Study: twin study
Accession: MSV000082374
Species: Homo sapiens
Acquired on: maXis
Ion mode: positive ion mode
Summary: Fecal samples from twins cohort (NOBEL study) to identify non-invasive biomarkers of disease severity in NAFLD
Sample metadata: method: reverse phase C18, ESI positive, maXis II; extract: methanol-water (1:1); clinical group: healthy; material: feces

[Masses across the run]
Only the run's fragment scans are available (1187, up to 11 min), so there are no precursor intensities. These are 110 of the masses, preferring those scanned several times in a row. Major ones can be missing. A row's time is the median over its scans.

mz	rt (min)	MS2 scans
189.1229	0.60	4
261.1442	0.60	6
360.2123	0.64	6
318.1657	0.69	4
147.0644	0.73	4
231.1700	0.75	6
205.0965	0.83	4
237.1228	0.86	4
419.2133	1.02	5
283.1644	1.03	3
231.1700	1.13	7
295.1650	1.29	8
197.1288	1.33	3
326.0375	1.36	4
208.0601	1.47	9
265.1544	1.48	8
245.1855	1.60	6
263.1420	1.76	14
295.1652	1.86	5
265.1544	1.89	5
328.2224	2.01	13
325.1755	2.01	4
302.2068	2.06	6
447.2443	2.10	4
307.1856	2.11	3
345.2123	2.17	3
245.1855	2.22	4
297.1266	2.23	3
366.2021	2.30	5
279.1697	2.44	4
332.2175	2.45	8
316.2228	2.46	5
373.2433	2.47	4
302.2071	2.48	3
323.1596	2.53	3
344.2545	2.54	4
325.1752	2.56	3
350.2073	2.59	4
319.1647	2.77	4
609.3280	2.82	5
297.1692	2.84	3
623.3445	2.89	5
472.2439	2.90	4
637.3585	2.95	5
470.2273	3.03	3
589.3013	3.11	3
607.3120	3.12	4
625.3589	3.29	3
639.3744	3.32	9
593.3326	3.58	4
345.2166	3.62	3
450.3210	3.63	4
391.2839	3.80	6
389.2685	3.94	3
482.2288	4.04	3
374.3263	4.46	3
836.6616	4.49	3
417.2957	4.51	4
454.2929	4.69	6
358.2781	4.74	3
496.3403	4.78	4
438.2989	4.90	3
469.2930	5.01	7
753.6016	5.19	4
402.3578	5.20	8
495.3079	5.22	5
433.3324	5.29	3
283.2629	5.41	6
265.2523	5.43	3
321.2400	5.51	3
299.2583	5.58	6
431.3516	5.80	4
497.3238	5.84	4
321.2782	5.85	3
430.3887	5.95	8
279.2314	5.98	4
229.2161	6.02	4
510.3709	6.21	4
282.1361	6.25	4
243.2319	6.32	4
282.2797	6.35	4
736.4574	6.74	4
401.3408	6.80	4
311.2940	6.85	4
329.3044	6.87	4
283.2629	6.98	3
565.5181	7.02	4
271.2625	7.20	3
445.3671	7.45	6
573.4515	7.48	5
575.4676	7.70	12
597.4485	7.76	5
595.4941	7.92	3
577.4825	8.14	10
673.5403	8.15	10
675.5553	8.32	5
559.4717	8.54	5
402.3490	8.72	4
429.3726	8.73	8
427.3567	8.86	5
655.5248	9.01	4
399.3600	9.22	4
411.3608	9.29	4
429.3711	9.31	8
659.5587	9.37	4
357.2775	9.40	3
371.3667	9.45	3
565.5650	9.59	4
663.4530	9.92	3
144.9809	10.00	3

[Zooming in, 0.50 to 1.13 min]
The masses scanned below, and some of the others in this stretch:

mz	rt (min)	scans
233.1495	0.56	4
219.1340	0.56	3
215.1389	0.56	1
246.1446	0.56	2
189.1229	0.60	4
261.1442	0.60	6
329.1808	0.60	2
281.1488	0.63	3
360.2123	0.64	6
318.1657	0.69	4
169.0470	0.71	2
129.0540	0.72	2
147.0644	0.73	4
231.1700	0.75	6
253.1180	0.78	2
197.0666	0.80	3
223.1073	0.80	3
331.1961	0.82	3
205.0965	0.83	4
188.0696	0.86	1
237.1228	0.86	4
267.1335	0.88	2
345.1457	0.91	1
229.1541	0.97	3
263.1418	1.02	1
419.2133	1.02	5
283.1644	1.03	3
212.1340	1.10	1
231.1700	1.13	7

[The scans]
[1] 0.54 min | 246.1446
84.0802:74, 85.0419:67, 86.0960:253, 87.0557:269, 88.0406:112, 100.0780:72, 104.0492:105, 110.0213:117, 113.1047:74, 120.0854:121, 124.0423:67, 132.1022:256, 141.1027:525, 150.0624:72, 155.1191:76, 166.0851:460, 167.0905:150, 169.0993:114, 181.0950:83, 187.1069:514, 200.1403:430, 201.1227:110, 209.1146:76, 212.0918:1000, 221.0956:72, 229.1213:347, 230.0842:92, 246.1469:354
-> The ion is C10H20N3O4+. Confidence 1.00. Class: Carboxylic acids and derivatives.
Peak formulas, by exact mass:
  84.0802: C5H10N+
  86.0960: C5H12N+
  87.0557: C3H7N2O+
  104.0492: C7H6N+
  132.1022: C6H14NO2+
  141.1027: C7H13N2O+
  166.0851: C9H12NO2+
  187.1069: C8H15N2O3+
  201.1227: C9H17N2O3+
  246.1469: C10H20N3O4+ precursor

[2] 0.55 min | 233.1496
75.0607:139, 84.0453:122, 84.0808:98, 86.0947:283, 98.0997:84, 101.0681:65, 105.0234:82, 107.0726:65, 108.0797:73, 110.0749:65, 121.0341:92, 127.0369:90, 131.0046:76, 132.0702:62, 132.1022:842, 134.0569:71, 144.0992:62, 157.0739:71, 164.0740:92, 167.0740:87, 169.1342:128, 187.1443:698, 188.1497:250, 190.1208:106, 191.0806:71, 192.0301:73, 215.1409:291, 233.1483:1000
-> The ion is C10H21N2O4+. A better scan would help confirm this.

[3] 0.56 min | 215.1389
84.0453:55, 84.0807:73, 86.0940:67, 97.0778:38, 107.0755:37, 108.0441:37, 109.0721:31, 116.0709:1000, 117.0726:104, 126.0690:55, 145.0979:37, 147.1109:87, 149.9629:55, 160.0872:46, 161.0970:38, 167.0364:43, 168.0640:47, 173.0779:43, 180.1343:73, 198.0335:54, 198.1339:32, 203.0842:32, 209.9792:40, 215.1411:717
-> By mass alone: 116.0709 C5H10NO2+, 84.0807 C5H10N+. No confident formula. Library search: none.

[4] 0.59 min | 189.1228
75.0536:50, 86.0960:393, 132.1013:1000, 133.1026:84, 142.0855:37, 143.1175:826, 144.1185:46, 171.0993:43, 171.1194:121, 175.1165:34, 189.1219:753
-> Likely formula C8H16N2O3 ([M+H]+, ion C8H17N2O3+). Confidence 0.93. Class: Carboxylic acids and derivatives.
Peak formulas, by exact mass:
  86.0960: C5H12N+
  132.1013: C6H14NO2+
  143.1175: C7H15N2O+
  189.1219: C8H17N2O3+ precursor
Candidates for C8H16N2O3 [M+H]+, with the chance of each:
  0.15 Gly-Ile, CCC(C)C(NC(=O)CN)C(=O)O
  0.12 Gly-Leu, CC(C)CC(NC(=O)CN)C(=O)O
  0.73 other

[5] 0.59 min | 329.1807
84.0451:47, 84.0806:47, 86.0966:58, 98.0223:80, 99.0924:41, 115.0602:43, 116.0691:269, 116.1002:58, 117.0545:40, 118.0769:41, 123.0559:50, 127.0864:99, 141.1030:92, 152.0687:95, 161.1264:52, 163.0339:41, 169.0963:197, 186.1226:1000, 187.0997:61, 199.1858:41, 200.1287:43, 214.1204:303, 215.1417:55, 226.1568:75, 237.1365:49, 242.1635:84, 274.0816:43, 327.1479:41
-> Likely formula C14H24N4O5 ([M+H]+, ion C14H25N4O5+). Confidence 0.93. Class: Carboxylic acids and derivatives.
Peak formulas, by exact mass:
  84.0451: C4H6NO+
  84.0806: C5H10N+
  86.0966: C5H12N+
  99.0924: C5H11N2+
  123.0559: C6H7N2O+
  127.0864: C6H11N2O+
  163.0339: C4H7N2O5+
  169.0963: C8H13N2O2+
  186.1226: C8H16N3O2+
  200.1287: C10H18NO3+
Candidates for C14H24N4O5 [M+H]+, with the chance of each:
  0.53 Asn-Val-Pro, CC(C)C(NC(=O)C(N)CC(N)=O)C(=O)N1CCCC1C(=O)O
  0.47 other

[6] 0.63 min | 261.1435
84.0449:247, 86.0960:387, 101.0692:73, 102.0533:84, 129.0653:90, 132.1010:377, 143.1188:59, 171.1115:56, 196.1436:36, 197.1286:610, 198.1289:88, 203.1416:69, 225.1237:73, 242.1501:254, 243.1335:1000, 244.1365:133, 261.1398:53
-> [M+H]+ of C11H20N2O5; a weak lead is Glu-Leu, CC(C)CC(NC(=O)C(N)CCC(=O)O)C(=O)O or something close to it. Confidence 0.50. Class: Carboxylic acids and derivatives.
Peak formulas, by exact mass:
  84.0449: C4H6NO+
  86.0960: C5H12N+
  129.0653: C5H9N2O2+
  132.1010: C6H14NO2+
  171.1115: C8H15N2O2+
  197.1286: C10H17N2O2+
  225.1237: C11H17N2O3+
  243.1335: C11H19N2O4+
Candidates for C11H20N2O5 [M+H]+, with the chance of each:
  0.18 Glu-Leu, CC(C)CC(NC(=O)C(N)CCC(=O)O)C(=O)O
  0.14 glutamylisoleucine, CCC(C)C(NC(=O)C(N)CCC(=O)O)C(=O)O
  0.05 gamma-Glutamylleucine, CC(C)CC(NC(=O)CCC(N)C(=O)O)C(=O)O
  0.63 other

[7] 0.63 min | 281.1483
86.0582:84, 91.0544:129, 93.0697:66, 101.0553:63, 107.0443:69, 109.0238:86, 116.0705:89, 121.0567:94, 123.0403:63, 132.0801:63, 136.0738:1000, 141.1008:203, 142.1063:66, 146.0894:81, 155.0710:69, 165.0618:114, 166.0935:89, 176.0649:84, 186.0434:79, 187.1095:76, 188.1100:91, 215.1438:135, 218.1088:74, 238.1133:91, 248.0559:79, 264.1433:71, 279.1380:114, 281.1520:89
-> The ion is C14H21N2O4+. A better scan would help confirm this.

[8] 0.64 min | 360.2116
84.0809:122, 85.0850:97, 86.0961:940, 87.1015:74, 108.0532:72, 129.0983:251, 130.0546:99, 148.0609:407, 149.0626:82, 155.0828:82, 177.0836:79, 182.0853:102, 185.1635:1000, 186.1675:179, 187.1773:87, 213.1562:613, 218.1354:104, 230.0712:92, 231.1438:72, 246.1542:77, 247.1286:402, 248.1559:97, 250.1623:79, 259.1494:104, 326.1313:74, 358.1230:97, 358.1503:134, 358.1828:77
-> Likely formula C16H29N3O6 ([M+H]+, ion C16H30N3O6+). A better scan would help confirm this. Confidence 0.93.
Peak formulas, by exact mass:
  84.0809: C5H10N+
  86.0961: C5H12N+
  148.0609: C5H10NO4+
  185.1635: C10H21N2O+
  247.1286: C10H19N2O5+
Candidates for C16H29N3O6 [M+H]+, with the chance of each:
  0.06 Leu-Val-Glu, CC(C)CC(N)C(=O)NC(C(=O)NC(CCC(=O)O)C(=O)O)C(C)C
  0.05 Ile-Val-Glu, CCC(C)C(N)C(=O)NC(C(=O)NC(CCC(=O)O)C(=O)O)C(C)C
  0.89 other

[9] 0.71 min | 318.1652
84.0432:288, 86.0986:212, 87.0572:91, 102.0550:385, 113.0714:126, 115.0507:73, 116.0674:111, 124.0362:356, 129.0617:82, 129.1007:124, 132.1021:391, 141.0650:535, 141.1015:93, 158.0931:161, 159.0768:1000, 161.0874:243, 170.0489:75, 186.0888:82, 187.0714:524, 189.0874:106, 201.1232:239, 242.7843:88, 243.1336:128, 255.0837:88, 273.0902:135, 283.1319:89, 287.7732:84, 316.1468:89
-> Likely formula C13H23N3O6 ([M+H]+, ion C13H24N3O6+). Confidence 0.93. Class: Carboxylic acids and derivatives.
Peak formulas, by exact mass:
  84.0432: C4H6NO+
  102.0550: C4H8NO2+
  113.0714: C5H9N2O+
  115.0507: C4H7N2O2+
  129.1007: C6H13N2O+
  132.1021: C6H14NO2+
  141.0650: C6H9N2O2+
  141.1015: C7H13N2O+
  159.0768: C6H11N2O3+
  187.0714: C7H11N2O4+
  189.0874: C7H13N2O4+
  201.1232: C9H17N2O3+
  243.1336: C11H19N2O4+
Candidates for C13H23N3O6 [M+H]+, with the chance of each:
  0.10 Gly-Glu-Ile, CCC(C)C(NC(=O)C(CCC(=O)O)NC(=O)CN)C(=O)O
  0.09 Gly-Glu-Leu, CC(C)CC(NC(=O)C(CCC(=O)O)NC(=O)CN)C(=O)O
  0.81 other

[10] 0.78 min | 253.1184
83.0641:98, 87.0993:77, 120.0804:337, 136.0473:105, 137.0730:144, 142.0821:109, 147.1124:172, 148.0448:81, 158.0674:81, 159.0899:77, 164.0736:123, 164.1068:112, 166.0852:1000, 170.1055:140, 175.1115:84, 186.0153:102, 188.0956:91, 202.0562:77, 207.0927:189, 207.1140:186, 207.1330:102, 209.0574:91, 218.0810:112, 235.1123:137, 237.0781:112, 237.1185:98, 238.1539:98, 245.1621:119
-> Likely formula C12H16N2O4 ([M+H]+, ion C12H17N2O4+). Confidence 0.80.
Peak formulas, by exact mass:
  120.0804: C8H10N+
  164.1068: C10H14NO+
  166.0852: C9H12NO2+
  218.0810: C12H12NO3+
Candidates for C12H16N2O4 [M+H]+, with the chance of each:
  0.15 Ser-phe, NC(CO)C(=O)NC(Cc1ccccc1)C(=O)O
  0.85 other

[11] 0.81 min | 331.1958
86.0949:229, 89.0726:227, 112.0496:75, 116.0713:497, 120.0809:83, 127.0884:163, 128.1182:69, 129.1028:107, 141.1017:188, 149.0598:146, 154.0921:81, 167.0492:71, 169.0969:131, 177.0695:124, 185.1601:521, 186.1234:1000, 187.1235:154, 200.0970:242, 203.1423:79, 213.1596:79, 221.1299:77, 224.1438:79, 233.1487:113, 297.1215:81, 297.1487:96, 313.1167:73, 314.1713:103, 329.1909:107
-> Likely formula C14H26N4O5 ([M+H]+, ion C14H27N4O5+). A better scan would help confirm this. Confidence 0.73.
Peak formulas, by exact mass:
  112.0496: C4H6N3O+
  116.0713: C5H10NO2+
  120.0809: C8H10N+
  128.1182: C6H14N3+
  129.1028: C6H13N2O+
  141.1017: C7H13N2O+
  149.0598: C9H9O2+
  167.0492: C12H7O+
  169.0969: C8H13N2O2+
  186.1234: C8H16N3O2+
  187.1235: C12H15N2+
  213.1596: C11H21N2O2+
  233.1487: C10H21N2O4+
  314.1713: C14H24N3O5+

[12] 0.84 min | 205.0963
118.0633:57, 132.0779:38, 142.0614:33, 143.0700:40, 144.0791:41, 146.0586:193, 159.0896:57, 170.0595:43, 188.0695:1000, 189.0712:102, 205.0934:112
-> Tryptophan, C11H12N2O2, [M+H]+, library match (level 2). SMILES NC(Cc1c[nH]c2ccccc12)C(=O)O Alternative with the same formula: O=C(O)CNCc1c[nH]c2ccccc12. Belongs to Organoheterocyclic compounds / Indoles and derivatives.
Peak formulas, by exact mass:
  146.0586: C9H8NO+
  170.0595: C11H8NO+
  188.0695: C11H10NO2+

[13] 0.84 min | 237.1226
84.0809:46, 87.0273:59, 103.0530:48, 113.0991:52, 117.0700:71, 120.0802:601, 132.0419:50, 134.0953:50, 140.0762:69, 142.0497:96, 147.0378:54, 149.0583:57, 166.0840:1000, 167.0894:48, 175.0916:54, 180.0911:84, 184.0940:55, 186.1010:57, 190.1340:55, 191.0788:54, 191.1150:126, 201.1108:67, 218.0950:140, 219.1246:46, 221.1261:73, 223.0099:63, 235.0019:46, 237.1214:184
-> The ion is C12H17N2O3+. A better scan would help confirm this.

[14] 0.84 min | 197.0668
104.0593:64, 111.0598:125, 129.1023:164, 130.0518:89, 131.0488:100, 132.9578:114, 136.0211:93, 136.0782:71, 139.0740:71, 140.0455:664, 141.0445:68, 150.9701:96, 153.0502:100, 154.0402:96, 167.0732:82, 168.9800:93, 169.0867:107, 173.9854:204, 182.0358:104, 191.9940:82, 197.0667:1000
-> The ion is C7H9N4O3+. A better scan would help confirm this.

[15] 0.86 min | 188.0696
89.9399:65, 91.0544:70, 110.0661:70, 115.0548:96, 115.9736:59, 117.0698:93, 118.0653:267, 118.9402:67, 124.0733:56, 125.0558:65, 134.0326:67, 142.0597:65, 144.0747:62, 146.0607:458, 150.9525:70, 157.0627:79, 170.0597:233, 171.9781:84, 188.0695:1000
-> Comes out with scan 12, and together they fit one molecule, C11H12N2O2, as [M+H]+ there and [M+H-NH3]+ here. That would make the ion C11H10NO2+.

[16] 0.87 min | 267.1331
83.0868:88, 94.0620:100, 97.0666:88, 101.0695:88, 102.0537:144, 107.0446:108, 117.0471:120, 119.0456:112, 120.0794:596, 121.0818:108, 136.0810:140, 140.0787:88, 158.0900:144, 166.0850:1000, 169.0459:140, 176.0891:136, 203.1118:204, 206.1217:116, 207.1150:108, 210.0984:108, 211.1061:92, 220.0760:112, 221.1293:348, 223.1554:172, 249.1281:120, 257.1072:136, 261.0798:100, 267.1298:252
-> [M+H]+ of C13H18N2O4; a weak lead is H-Thr-Phe-OH, CC(O)C(N)C(=O)NC(Cc1ccccc1)C(=O)O or something close to it.

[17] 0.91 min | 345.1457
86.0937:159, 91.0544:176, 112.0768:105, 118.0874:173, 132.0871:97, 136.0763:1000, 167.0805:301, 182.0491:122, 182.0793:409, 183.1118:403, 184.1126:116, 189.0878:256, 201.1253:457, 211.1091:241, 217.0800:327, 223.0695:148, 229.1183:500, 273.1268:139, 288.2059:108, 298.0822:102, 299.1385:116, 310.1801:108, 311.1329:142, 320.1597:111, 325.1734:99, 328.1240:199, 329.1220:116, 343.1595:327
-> Ion formula probably C18H21N2O5+. A better scan would help confirm this.

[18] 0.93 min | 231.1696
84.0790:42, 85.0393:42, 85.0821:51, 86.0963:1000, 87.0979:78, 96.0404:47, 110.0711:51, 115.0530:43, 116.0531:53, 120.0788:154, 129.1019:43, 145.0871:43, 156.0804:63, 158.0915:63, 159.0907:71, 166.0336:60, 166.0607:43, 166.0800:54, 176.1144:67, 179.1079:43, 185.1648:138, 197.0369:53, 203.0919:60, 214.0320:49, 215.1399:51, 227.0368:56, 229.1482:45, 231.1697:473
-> Likely formula C11H22N2O3 ([M+H]+, ion C11H23N2O3+). Confidence 0.83. Class: Carboxylic acids and derivatives.
Peak formulas, by exact mass:
  85.0393: C3H5N2O+
  86.0963: C5H12N+
  115.0530: C9H7+
  129.1019: C6H13N2O+
  185.1648: C10H21N2O+
  231.1697: C11H23N2O3+ precursor
Candidates for C11H22N2O3 [M+H]+, with the chance of each:
  0.12 Leucylvaline, CC(C)CC(N)C(=O)NC(C(=O)O)C(C)C
  0.88 other

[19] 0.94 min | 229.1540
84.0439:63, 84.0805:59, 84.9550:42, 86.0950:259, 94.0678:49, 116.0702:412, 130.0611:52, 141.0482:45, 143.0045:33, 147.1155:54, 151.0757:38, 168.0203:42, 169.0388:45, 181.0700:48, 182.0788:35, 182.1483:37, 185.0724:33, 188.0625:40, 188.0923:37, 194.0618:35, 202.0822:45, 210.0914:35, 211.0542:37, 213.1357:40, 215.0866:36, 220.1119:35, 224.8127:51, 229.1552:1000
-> Likely formula C11H20N2O3 ([M+H]+, ion C11H21N2O3+).

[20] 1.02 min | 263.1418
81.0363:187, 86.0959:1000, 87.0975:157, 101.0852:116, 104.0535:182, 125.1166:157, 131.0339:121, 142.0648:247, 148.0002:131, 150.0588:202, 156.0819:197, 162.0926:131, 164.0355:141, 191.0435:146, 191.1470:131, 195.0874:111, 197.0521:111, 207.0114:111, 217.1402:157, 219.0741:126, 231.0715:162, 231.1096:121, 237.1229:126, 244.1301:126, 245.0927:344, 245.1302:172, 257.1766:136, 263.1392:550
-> Precursor loses H2O to 245.1302. By mass alone: 86.0959 C5H12N+. Often a marker: 86.0959 (leucine or isoleucine immonium); isomers are possible. No confident formula. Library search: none.

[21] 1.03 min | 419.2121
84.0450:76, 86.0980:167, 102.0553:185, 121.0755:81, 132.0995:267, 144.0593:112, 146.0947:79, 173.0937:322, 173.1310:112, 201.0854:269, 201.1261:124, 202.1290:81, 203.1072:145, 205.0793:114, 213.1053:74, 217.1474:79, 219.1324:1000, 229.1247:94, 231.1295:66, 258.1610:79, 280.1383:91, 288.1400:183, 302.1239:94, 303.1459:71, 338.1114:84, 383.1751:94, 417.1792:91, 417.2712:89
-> Likely formula C17H30N4O8 ([M+H]+, ion C17H31N4O8+). Confidence 0.93. Class: Polypeptides. A better scan would help confirm this.
Peak formulas, by exact mass:
  84.0450: C4H6NO+
  102.0553: C4H8NO2+
  121.0755: C7H9N2+
  173.0937: C10H11N3+•
  173.1310: C13H17+
  201.0854: C8H13N2O4+
  201.1261: C14H17O+
  203.1072: C13H15O2+
  219.1324: C9H19N2O4+
  280.1383: C11H22NO7+
  288.1400: C8H22N3O8+
  302.1239: C13H20NO7+
  303.1459: C15H19N4O3+
Candidates for C17H30N4O8 [M+H]+, with the chance of each:
  0.12 CC(C)CC(NC(=O)C(CO)NC(=O)C(CCC(=O)O)NC(=O)C(C)N)C(=O)O (in silico)
  0.04 CCC(C)C(NC(=O)C(CO)NC(=O)C(CCC(=O)O)NC(=O)C(C)N)C(=O)O (in silico)
  0.84 other

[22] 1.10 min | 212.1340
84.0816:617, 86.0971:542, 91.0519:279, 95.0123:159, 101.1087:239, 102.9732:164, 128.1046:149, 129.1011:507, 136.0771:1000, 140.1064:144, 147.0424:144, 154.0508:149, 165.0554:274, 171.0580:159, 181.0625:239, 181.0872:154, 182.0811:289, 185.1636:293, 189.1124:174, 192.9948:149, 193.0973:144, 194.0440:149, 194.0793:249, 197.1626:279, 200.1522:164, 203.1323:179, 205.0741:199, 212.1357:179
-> No confident formula. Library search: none.

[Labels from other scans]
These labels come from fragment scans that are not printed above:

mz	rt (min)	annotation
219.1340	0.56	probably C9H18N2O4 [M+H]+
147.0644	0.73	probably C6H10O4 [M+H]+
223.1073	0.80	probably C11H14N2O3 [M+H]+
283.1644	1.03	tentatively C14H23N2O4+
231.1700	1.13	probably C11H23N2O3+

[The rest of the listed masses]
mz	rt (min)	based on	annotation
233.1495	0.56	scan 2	probably C10H21N2O4+
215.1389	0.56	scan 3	not assigned
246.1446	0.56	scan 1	C10H20N3O4+
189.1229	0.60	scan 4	probably C8H16N2O3 [M+H]+
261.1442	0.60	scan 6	tentatively Glu-Leu or an isomer, C11H20N2O5 [M+H]+
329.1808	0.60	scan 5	probably C14H24N4O5 [M+H]+
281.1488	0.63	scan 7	probably C14H21N2O4+
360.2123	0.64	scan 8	probably C16H29N3O6 [M+H]+
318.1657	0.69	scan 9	probably C13H23N3O6 [M+H]+
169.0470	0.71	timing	probably [M+Na]+ of the molecule that gives 147.0644 (C6H10O4)
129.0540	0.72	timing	probably [M+H-H2O]+ of the molecule that gives 147.0644 (C6H10O4)
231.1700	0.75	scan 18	probably C11H22N2O3 [M+H]+
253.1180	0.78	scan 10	probably C12H16N2O4 [M+H]+
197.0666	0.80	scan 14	probably C7H9N4O3+
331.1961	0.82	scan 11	probably C14H26N4O5 [M+H]+
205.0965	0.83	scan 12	putatively Tryptophan or an isomer, C11H12N2O2 [M+H]+
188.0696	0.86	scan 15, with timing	probably [M+H-NH3]+ of the molecule that gives 205.0965 (putatively Tryptophan or an isomer)
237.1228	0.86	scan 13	probably C12H17N2O3+
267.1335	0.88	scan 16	tentatively H-Thr-Phe-OH or an isomer, C13H18N2O4 [M+H]+
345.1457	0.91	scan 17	tentatively C18H21N2O5+
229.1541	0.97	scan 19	probably C11H20N2O3 [M+H]+
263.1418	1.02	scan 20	not assigned
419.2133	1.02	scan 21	probably C17H30N4O8 [M+H]+
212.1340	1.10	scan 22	not assigned

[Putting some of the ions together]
- At 0.73 min, 3 masses probably come from one molecule, C6H10O4: 147.0644 [M+H]+, 169.0470 [M+Na]+ and 129.0540 [M+H-H2O]+.
- At 0.83 min, 2 masses probably come from one molecule, putatively Tryptophan or an isomer (C11H12N2O2): 205.0965 [M+H]+ and 188.0696 [M+H-NH3]+.